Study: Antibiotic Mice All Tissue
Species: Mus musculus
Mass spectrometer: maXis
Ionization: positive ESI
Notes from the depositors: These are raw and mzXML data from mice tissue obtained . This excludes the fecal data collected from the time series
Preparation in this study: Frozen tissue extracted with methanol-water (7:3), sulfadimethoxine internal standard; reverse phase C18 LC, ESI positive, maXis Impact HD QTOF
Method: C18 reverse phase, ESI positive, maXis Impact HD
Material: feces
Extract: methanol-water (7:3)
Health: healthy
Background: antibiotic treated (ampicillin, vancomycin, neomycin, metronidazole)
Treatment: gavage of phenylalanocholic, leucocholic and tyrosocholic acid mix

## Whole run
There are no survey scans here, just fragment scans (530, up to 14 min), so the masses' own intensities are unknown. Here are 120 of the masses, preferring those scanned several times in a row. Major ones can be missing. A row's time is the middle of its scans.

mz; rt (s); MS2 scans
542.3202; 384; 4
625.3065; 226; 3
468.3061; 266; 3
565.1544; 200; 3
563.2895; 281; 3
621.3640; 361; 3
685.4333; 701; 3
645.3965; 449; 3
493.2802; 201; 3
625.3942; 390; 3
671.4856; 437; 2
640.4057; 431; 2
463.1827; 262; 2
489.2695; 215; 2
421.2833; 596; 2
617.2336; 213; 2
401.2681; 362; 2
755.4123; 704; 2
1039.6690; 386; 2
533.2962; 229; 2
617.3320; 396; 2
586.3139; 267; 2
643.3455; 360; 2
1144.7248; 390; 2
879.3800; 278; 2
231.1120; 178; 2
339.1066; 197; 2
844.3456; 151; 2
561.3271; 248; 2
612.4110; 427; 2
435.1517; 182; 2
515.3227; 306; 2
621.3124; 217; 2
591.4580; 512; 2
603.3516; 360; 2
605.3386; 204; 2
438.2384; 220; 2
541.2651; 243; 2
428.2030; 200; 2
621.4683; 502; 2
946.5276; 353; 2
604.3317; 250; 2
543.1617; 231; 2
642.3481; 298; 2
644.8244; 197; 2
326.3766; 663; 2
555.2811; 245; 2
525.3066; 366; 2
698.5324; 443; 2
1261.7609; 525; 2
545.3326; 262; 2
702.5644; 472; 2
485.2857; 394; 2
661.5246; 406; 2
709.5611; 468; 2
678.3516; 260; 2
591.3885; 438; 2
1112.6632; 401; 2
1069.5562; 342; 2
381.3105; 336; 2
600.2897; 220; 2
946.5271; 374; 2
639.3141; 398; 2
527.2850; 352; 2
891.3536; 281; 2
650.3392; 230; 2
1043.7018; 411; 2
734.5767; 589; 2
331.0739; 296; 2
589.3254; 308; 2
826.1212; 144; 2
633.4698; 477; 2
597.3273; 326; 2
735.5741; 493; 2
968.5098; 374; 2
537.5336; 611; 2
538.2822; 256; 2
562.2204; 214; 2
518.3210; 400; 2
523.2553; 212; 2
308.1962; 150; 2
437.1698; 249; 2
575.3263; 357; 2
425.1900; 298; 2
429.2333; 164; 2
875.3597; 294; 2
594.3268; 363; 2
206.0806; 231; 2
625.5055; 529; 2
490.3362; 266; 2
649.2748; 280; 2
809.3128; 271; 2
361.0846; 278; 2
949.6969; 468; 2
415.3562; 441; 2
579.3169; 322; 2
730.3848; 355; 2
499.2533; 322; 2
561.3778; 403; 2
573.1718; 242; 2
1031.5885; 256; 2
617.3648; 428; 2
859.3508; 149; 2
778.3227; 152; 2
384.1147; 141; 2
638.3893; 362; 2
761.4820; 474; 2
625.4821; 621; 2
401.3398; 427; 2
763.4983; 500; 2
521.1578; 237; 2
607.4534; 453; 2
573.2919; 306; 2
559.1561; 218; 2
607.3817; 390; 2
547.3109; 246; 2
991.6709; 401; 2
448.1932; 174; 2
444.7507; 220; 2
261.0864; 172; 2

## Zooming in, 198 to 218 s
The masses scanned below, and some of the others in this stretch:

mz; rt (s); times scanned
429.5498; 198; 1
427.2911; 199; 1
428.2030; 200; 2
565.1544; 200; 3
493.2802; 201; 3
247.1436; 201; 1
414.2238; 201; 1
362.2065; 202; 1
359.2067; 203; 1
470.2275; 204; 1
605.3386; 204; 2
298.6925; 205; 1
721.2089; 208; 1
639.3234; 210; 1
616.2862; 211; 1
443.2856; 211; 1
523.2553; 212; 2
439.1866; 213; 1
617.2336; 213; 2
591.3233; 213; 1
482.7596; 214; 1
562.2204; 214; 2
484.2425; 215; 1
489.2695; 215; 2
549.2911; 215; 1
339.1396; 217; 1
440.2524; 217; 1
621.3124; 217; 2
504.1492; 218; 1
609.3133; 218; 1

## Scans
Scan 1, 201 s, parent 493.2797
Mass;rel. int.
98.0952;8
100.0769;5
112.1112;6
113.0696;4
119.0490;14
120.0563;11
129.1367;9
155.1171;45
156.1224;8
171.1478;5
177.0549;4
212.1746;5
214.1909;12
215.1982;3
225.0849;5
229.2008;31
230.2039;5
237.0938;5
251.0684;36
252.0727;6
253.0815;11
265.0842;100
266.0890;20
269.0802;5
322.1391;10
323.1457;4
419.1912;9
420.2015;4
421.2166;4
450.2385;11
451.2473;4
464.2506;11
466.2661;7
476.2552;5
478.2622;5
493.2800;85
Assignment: C28H37N4O4+; most likely C28H36N4O4 as [M+H]+. No structure assigned.
Possible structures for C28H36N4O4 [M+H]+ (probability):
  O=C1C2c3cc(ccc3OC2c2ccc(O)cc2)C2CC(O)=NCCCN1CCCCNCCCN2: 0.27
  O=C1CC2NCCCNCCCCN(CCCN1)C(=O)C=Cc1ccc(O)c(c1)Oc1ccc2cc1: 0.15
  O=C1CC2NCCCNCCCCN(CCCN1)C(=O)C1c3c(cccc32)OC1c1ccc(O)cc1: 0.14
  not listed: 0.44
Peak assignments:
  m/z 98.0952 C6H12N+
  m/z 112.1112 C7H14N+
  m/z 119.0490 C8H7O+
  m/z 155.1171 C8H15N2O+
  m/z 171.1478 C9H19N2O+
  m/z 177.0549 C10H9O3+
  m/z 212.1746 C11H22N3O+
  m/z 214.1909 C11H24N3O+
  m/z 229.2008 C11H25N4O+
  m/z 450.2385 C26H32N3O4+ (loss of C2H5N)
  m/z 464.2506 C27H34N3O4+ (loss of CH3N)
  m/z 476.2552 C28H34N3O4+ (loss of NH3)
  m/z 493.2800 C28H37N4O4+ (precursor)

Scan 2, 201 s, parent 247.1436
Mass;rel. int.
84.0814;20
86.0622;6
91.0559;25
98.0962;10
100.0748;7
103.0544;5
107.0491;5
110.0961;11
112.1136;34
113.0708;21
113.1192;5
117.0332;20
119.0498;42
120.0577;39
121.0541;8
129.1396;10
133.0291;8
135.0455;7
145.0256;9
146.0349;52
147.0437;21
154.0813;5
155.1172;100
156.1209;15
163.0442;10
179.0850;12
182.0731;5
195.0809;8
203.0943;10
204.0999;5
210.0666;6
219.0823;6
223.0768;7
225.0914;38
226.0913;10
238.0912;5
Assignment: Fragments with one fitting formula: 113.0708 C5H9N2O+, 110.0961 C7H12N+, 107.0491 C7H7O+, 103.0544 C8H7+, 98.0962 C6H12N+, 84.0814 C5H10N+.

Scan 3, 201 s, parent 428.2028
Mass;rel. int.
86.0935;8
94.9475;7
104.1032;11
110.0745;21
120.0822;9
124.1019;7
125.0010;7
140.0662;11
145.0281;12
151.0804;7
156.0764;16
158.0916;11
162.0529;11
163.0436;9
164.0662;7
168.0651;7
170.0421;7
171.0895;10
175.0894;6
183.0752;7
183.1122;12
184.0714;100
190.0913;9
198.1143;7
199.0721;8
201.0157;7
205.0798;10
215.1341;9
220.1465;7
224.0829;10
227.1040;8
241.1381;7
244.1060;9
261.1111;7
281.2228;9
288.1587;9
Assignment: Ion formula C17H35NO9P+; adduct and structure open. This scan alone may not settle the call.

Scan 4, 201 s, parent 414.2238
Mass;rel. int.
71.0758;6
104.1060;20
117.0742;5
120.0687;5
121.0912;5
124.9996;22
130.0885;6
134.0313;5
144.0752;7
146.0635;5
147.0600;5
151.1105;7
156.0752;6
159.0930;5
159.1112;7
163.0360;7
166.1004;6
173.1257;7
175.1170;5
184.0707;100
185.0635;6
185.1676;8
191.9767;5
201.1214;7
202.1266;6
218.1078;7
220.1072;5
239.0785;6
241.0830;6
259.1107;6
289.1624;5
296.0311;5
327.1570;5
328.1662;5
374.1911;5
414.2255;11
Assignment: Tentative composition C17H37NO8P+. This scan alone may not settle the call.

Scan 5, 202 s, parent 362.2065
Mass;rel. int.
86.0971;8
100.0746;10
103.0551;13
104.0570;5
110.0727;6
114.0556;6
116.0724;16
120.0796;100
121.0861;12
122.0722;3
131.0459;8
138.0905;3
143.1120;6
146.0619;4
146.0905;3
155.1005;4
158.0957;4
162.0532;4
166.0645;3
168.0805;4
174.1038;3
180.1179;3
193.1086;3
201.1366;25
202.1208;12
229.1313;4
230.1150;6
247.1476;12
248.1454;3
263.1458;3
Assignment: C19H28N3O4+; most likely C19H27N3O4 as [M+H]+. No structure assigned. This scan alone may not settle the call.
Peak assignments:
  m/z 86.0971 C5H12N+
  m/z 100.0746 C5H10NO+
  m/z 114.0556 C5H8NO2+
  m/z 120.0796 C8H10N+
  m/z 121.0861 C5H13O3+
  m/z 168.0805 C12H10N+

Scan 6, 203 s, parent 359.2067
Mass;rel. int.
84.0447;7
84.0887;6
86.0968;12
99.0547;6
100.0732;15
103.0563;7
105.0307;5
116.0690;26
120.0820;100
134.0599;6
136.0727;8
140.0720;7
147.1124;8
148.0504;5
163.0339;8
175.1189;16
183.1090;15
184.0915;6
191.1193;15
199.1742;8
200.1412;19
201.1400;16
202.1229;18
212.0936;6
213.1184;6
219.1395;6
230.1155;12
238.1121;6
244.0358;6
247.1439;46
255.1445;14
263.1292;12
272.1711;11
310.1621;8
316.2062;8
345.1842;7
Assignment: Fragments with one fitting formula: 147.1124 C6H15N2O2+, 99.0547 C4H7N2O+, 86.0968 C5H12N+, 84.0447 C4H6NO+.

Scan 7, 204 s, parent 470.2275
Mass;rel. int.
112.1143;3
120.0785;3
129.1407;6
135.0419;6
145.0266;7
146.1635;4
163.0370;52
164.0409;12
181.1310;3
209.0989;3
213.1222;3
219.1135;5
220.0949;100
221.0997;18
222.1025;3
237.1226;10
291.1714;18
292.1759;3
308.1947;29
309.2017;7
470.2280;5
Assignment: Ion formula C25H32N3O6+; adduct and structure open.

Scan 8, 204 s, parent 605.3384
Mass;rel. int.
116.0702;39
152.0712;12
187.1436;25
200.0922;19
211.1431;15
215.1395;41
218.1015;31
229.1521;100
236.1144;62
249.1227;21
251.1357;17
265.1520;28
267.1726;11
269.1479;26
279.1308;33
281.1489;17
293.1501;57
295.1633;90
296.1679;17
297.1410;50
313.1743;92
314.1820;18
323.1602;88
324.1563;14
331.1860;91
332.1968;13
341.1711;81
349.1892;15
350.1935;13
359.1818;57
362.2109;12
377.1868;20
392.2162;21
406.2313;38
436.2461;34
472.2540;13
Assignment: C27H49N4O11+; most likely C27H48N4O11 as [M+H]+. No structure assigned. Likely class: Carboxylic acids and derivatives.
Peak assignments:
  m/z 116.0702 C5H10NO2+
  m/z 152.0712 C8H10NO2+
  m/z 187.1436 C9H19N2O2+
  m/z 200.0922 C9H14NO4+
  m/z 211.1431 C11H19N2O2+
  m/z 215.1395 C10H19N2O3+
  m/z 218.1015 C9H16NO5+
  m/z 236.1144 C12H16N2O3+•
  m/z 249.1227 C13H17N2O3+
  m/z 267.1726 C19H23O+
  m/z 269.1479 C13H21N2O4+
  m/z 281.1489 C14H21N2O4+
  m/z 293.1501 C15H21N2O4+
  m/z 295.1633 C15H23N2O4+
  m/z 313.1743 C15H25N2O5+
  m/z 314.1820 C15H26N2O5+•
  m/z 323.1602 C16H23N2O5+
  m/z 331.1860 C15H27N2O6+
  m/z 332.1968 C18H26N3O3+
  m/z 341.1711 C16H25N2O6+
  m/z 349.1892 C19H27NO5+•
  m/z 359.1818 C16H27N2O7+
  m/z 377.1868 C11H29N4O10+
  m/z 436.2461 C24H36O7+•
  m/z 472.2540 C23H38NO9+

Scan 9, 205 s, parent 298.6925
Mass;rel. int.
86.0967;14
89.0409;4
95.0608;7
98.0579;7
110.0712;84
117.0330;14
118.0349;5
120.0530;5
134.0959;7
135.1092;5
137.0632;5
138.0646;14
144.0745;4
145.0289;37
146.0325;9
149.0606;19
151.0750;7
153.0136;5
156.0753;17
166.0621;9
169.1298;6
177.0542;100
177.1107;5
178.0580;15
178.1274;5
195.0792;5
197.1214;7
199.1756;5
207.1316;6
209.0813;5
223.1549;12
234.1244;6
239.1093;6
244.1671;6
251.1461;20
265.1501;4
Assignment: Fragments with one fitting formula: 95.0608 C5H7N2+, 86.0967 C5H12N+.

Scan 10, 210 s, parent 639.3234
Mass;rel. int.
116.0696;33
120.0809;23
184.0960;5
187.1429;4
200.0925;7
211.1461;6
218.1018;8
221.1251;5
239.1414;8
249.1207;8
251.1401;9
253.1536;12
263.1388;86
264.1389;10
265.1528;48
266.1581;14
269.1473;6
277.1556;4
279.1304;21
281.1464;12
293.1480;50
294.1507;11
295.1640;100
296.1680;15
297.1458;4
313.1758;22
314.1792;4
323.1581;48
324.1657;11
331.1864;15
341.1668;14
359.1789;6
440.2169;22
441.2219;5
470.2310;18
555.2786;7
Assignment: C30H47N4O11+; most likely C30H46N4O11 as [M+H]+. No structure assigned. Likely class: Carboxylic acids and derivatives.
Possible structures for C30H46N4O11 [M+H]+ (probability):
  CC(C)CC(NC(=O)C(NCC(=O)C(O)C(O)C(O)CO)C(C)O)C(=O)NC(Cc1ccccc1)C(=O)N1CCCC1C(=O)O (in silico): 0.18
  not listed: 0.82
Peak assignments:
  m/z 116.0696 C5H10NO2+
  m/z 120.0809 C8H10N+
  m/z 184.0960 C9H14NO3+
  m/z 187.1429 C9H19N2O2+
  m/z 218.1018 C9H16NO5+
  m/z 253.1536 C13H21N2O3+
  m/z 263.1388 C14H19N2O3+
  m/z 264.1389 C18H18NO+
  m/z 265.1528 C14H21N2O3+
  m/z 293.1480 C15H21N2O4+
  m/z 295.1640 C15H23N2O4+
  m/z 313.1758 C15H25N2O5+
  m/z 323.1581 C16H23N2O5+
  m/z 324.1657 C13H26NO8+
  m/z 331.1864 C15H27N2O6+
  m/z 341.1668 C11H25N4O8+
  m/z 359.1789 C16H27N2O7+
  m/z 440.2169 C26H32O6+•
  m/z 470.2310 C18H36N3O11+

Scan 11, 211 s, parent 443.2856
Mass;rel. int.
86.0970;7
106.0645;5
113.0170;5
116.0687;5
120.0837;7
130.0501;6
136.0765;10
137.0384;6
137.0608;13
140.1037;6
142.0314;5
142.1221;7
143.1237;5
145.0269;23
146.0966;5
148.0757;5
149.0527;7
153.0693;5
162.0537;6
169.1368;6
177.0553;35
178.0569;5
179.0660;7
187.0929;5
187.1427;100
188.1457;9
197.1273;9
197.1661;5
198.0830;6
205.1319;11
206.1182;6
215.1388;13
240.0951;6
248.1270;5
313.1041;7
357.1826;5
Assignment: Tentative composition C21H39N4O6+.
Peak assignments:
  m/z 86.0970 C5H12N+
  m/z 106.0645 C7H8N+
  m/z 130.0501 C5H8NO3+
  m/z 142.1221 C8H16NO+
  m/z 146.0966 C10H12N+
  m/z 148.0757 C9H10NO+
  m/z 153.0693 C12H9+
  m/z 162.0537 C9H8NO2+
  m/z 179.0660 C5H11N2O5+
  m/z 187.1427 C9H19N2O2+
  m/z 197.1273 C10H17N2O2+
  m/z 205.1319 C12H17N2O+
  m/z 215.1388 C10H19N2O3+

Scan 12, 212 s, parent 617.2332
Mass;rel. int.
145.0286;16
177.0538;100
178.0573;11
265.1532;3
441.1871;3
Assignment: C30H37N2O12+; most likely C30H36N2O12 as [M+H]+. No structure assigned.
Possible structures for C30H36N2O12 [M+H]+ (probability):
  COc1cc(C=CC(=O)NCCCCNC(=O)C=Cc2ccc(OC3OC(C(=O)O)C(O)C(O)C3O)c(OC)c2)ccc1O (in silico): 0.20
  not listed: 0.80
Peak assignments:
  m/z 145.0286 C9H5O2+
  m/z 177.0538 C10H9O3+

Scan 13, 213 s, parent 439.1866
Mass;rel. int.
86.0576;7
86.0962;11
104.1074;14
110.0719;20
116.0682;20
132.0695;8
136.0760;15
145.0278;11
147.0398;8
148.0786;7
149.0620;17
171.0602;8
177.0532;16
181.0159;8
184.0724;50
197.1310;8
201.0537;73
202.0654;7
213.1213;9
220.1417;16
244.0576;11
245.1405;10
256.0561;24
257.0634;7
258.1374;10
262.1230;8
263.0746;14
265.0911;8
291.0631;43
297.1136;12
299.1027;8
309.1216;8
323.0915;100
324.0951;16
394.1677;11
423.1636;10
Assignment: Fragments with one fitting formula: 136.0760 C8H10NO+, 104.1074 C5H14NO+, 86.0962 C5H12N+.

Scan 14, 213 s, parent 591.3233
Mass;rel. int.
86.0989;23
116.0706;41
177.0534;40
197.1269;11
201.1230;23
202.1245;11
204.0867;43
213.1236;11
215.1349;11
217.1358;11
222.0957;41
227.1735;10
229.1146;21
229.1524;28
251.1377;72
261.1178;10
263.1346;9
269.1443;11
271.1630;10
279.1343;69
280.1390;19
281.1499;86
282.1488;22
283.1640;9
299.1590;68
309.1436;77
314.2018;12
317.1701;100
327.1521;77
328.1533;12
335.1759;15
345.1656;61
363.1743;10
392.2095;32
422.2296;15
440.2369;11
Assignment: C26H47N4O11+; most likely C26H46N4O11 as [M+H]+. No structure assigned.
Peak assignments:
  m/z 116.0706 C5H10NO2+
  m/z 177.0534 C10H9O3+
  m/z 197.1269 C10H17N2O2+
  m/z 201.1230 C9H17N2O3+
  m/z 204.0867 C8H14NO5+
  m/z 213.1236 C10H17N2O3+
  m/z 222.0957 C8H16NO6+
  m/z 229.1146 C5H17N4O6+
  m/z 251.1377 C13H19N2O3+
  m/z 261.1178 C9H17N4O5+
  m/z 263.1346 C9H19N4O5+
  m/z 269.1443 C8H21N4O6+
  m/z 279.1343 C14H19N2O4+
  m/z 281.1499 C14H21N2O4+
  m/z 282.1488 C18H20NO2+
  m/z 283.1640 C14H23N2O4+
  m/z 299.1590 C14H23N2O5+
  m/z 309.1436 C15H21N2O5+
  m/z 314.2018 C24H26+•
  m/z 317.1701 C14H25N2O6+
  m/z 345.1656 C15H25N2O7+
  m/z 363.1743 C15H27N2O8+
  m/z 422.2296 C23H34O7+•
  m/z 440.2369 C21H34N3O7+

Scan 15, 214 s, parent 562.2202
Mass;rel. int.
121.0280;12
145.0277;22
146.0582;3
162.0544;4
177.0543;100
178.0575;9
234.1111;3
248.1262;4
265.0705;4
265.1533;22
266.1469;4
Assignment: Tentative composition C27H36N3O8S+.
Peak assignments:
  m/z 121.0280 C7H5O2+
  m/z 145.0277 C9H5O2+
  m/z 162.0544 C9H8NO2+
  m/z 177.0543 C10H9O3+
  m/z 265.1533 C14H21N2O3+

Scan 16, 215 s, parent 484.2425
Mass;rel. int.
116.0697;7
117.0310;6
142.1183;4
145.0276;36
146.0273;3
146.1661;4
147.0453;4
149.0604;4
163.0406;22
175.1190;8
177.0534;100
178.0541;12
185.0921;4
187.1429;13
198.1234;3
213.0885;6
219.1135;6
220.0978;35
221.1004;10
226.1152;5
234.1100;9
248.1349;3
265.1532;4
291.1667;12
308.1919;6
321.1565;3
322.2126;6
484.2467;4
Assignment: [M+H]+ of C26H33N3O6: Caffeoyl,feruloyl-spermidine, COc1cc(C=CC(=O)NCCCCNCCCNC(=O)C=Cc2ccc(O)c(O)c2)ccc1O, or an isomer much like it.
Possible structures for C26H33N3O6 [M+H]+ (probability):
  Caffeoyl,feruloyl-spermidine, COc1cc(C=CC(=O)NCCCCNCCCNC(=O)C=Cc2ccc(O)c(O)c2)ccc1O: 0.18
  COc1cc(C=CC(=O)N(CCCCN)CCCNC(=O)C=Cc2ccc(O)c(O)c2)ccc1O (in silico): 0.03
  not listed: 0.79
Peak assignments:
  m/z 116.0697 C5H10NO2+
  m/z 145.0276 C9H5O2+
  m/z 177.0534 C10H9O3+
  m/z 187.1429 C9H19N2O2+
  m/z 220.0978 C15H12N2+•
  m/z 322.2126 C17H28N3O3+
  m/z 484.2467 C26H34N3O6+ (precursor)

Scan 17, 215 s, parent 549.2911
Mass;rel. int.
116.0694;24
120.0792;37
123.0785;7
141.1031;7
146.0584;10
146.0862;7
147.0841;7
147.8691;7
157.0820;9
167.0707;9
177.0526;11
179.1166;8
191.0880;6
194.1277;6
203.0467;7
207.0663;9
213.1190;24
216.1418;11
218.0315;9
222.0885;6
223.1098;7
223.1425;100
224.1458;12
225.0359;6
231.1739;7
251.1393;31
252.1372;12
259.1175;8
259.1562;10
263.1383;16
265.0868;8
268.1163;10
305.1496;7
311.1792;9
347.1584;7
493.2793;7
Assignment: C27H41N4O8+; most likely C27H40N4O8 as [M+H]+. No structure assigned. This scan alone may not settle the call.
Peak assignments:
  m/z 116.0694 C5H10NO2+
  m/z 167.0707 C9H11O3+
  m/z 177.0526 C8H7N3O2+•
  m/z 179.1166 C10H15N2O+
  m/z 194.1277 C10H16N3O+
  m/z 207.0663 C12H7N4+
  m/z 213.1190 C5H17N4O5+
  m/z 223.1425 C12H19N2O2+
  m/z 225.0359 C5H9N2O8+
  m/z 231.1739 C16H23O+
  m/z 251.1393 C13H19N2O3+
  m/z 252.1372 C17H18NO+
  m/z 263.1383 C14H19N2O3+
  m/z 268.1163 C13H18NO5+
  m/z 305.1496 C16H21N2O4+
  m/z 347.1584 C18H23N2O5+

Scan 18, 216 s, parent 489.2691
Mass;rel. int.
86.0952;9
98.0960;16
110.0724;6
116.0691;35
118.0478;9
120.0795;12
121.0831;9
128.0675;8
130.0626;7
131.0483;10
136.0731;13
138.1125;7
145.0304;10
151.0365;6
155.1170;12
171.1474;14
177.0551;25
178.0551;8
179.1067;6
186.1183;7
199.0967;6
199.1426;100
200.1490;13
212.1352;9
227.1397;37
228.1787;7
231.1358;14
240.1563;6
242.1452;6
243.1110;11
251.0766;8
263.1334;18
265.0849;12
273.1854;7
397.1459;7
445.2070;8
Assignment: C25H37N4O6+; most likely C25H36N4O6 as [M+H]+. No structure assigned. This scan alone may not settle the call.
Peak assignments:
  m/z 98.0960 C6H12N+
  m/z 120.0795 C8H10N+
  m/z 131.0483 C9H7O+
  m/z 155.1170 C8H15N2O+
  m/z 177.0551 C10H9O3+
  m/z 179.1067 C11H15O2+
  m/z 199.1426 C10H19N2O2+
  m/z 227.1397 C11H19N2O3+
  m/z 231.1358 C13H17N3O+•
  m/z 243.1110 C14H15N2O2+
  m/z 251.0766 C10H11N4O4+
  m/z 263.1334 C9H19N4O5+
  m/z 265.0849 C17H13O3+
  m/z 273.1854 C18H25O2+
  m/z 445.2070 C22H29N4O6+ (loss of C3H8)

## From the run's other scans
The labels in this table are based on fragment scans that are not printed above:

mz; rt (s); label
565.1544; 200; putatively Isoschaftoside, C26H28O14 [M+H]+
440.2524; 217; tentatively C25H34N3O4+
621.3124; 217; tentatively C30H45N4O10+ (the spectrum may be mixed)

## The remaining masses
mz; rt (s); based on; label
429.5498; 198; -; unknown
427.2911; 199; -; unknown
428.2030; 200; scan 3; probably C17H35NO9P+
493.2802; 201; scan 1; probably C28H36N4O4 [M+H]+
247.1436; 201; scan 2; unknown
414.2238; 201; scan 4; tentatively C17H37NO8P+
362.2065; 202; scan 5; probably C19H27N3O4 [M+H]+
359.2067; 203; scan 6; unknown
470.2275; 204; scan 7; probably C25H32N3O6+
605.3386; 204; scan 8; probably C27H48N4O11 [M+H]+
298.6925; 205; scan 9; unknown
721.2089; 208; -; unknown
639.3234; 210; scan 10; probably C30H46N4O11 [M+H]+
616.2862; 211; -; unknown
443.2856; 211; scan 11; tentatively C21H39N4O6+
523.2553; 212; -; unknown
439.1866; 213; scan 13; unknown
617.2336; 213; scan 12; probably C30H36N2O12 [M+H]+
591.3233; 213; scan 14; probably C26H46N4O11 [M+H]+
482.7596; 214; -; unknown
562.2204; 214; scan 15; tentatively C27H36N3O8S+
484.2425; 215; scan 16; Caffeoyl,feruloyl-spermidine or an isomer, C26H33N3O6 [M+H]+
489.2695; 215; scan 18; probably C25H36N4O6 [M+H]+
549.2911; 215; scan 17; probably C27H40N4O8 [M+H]+
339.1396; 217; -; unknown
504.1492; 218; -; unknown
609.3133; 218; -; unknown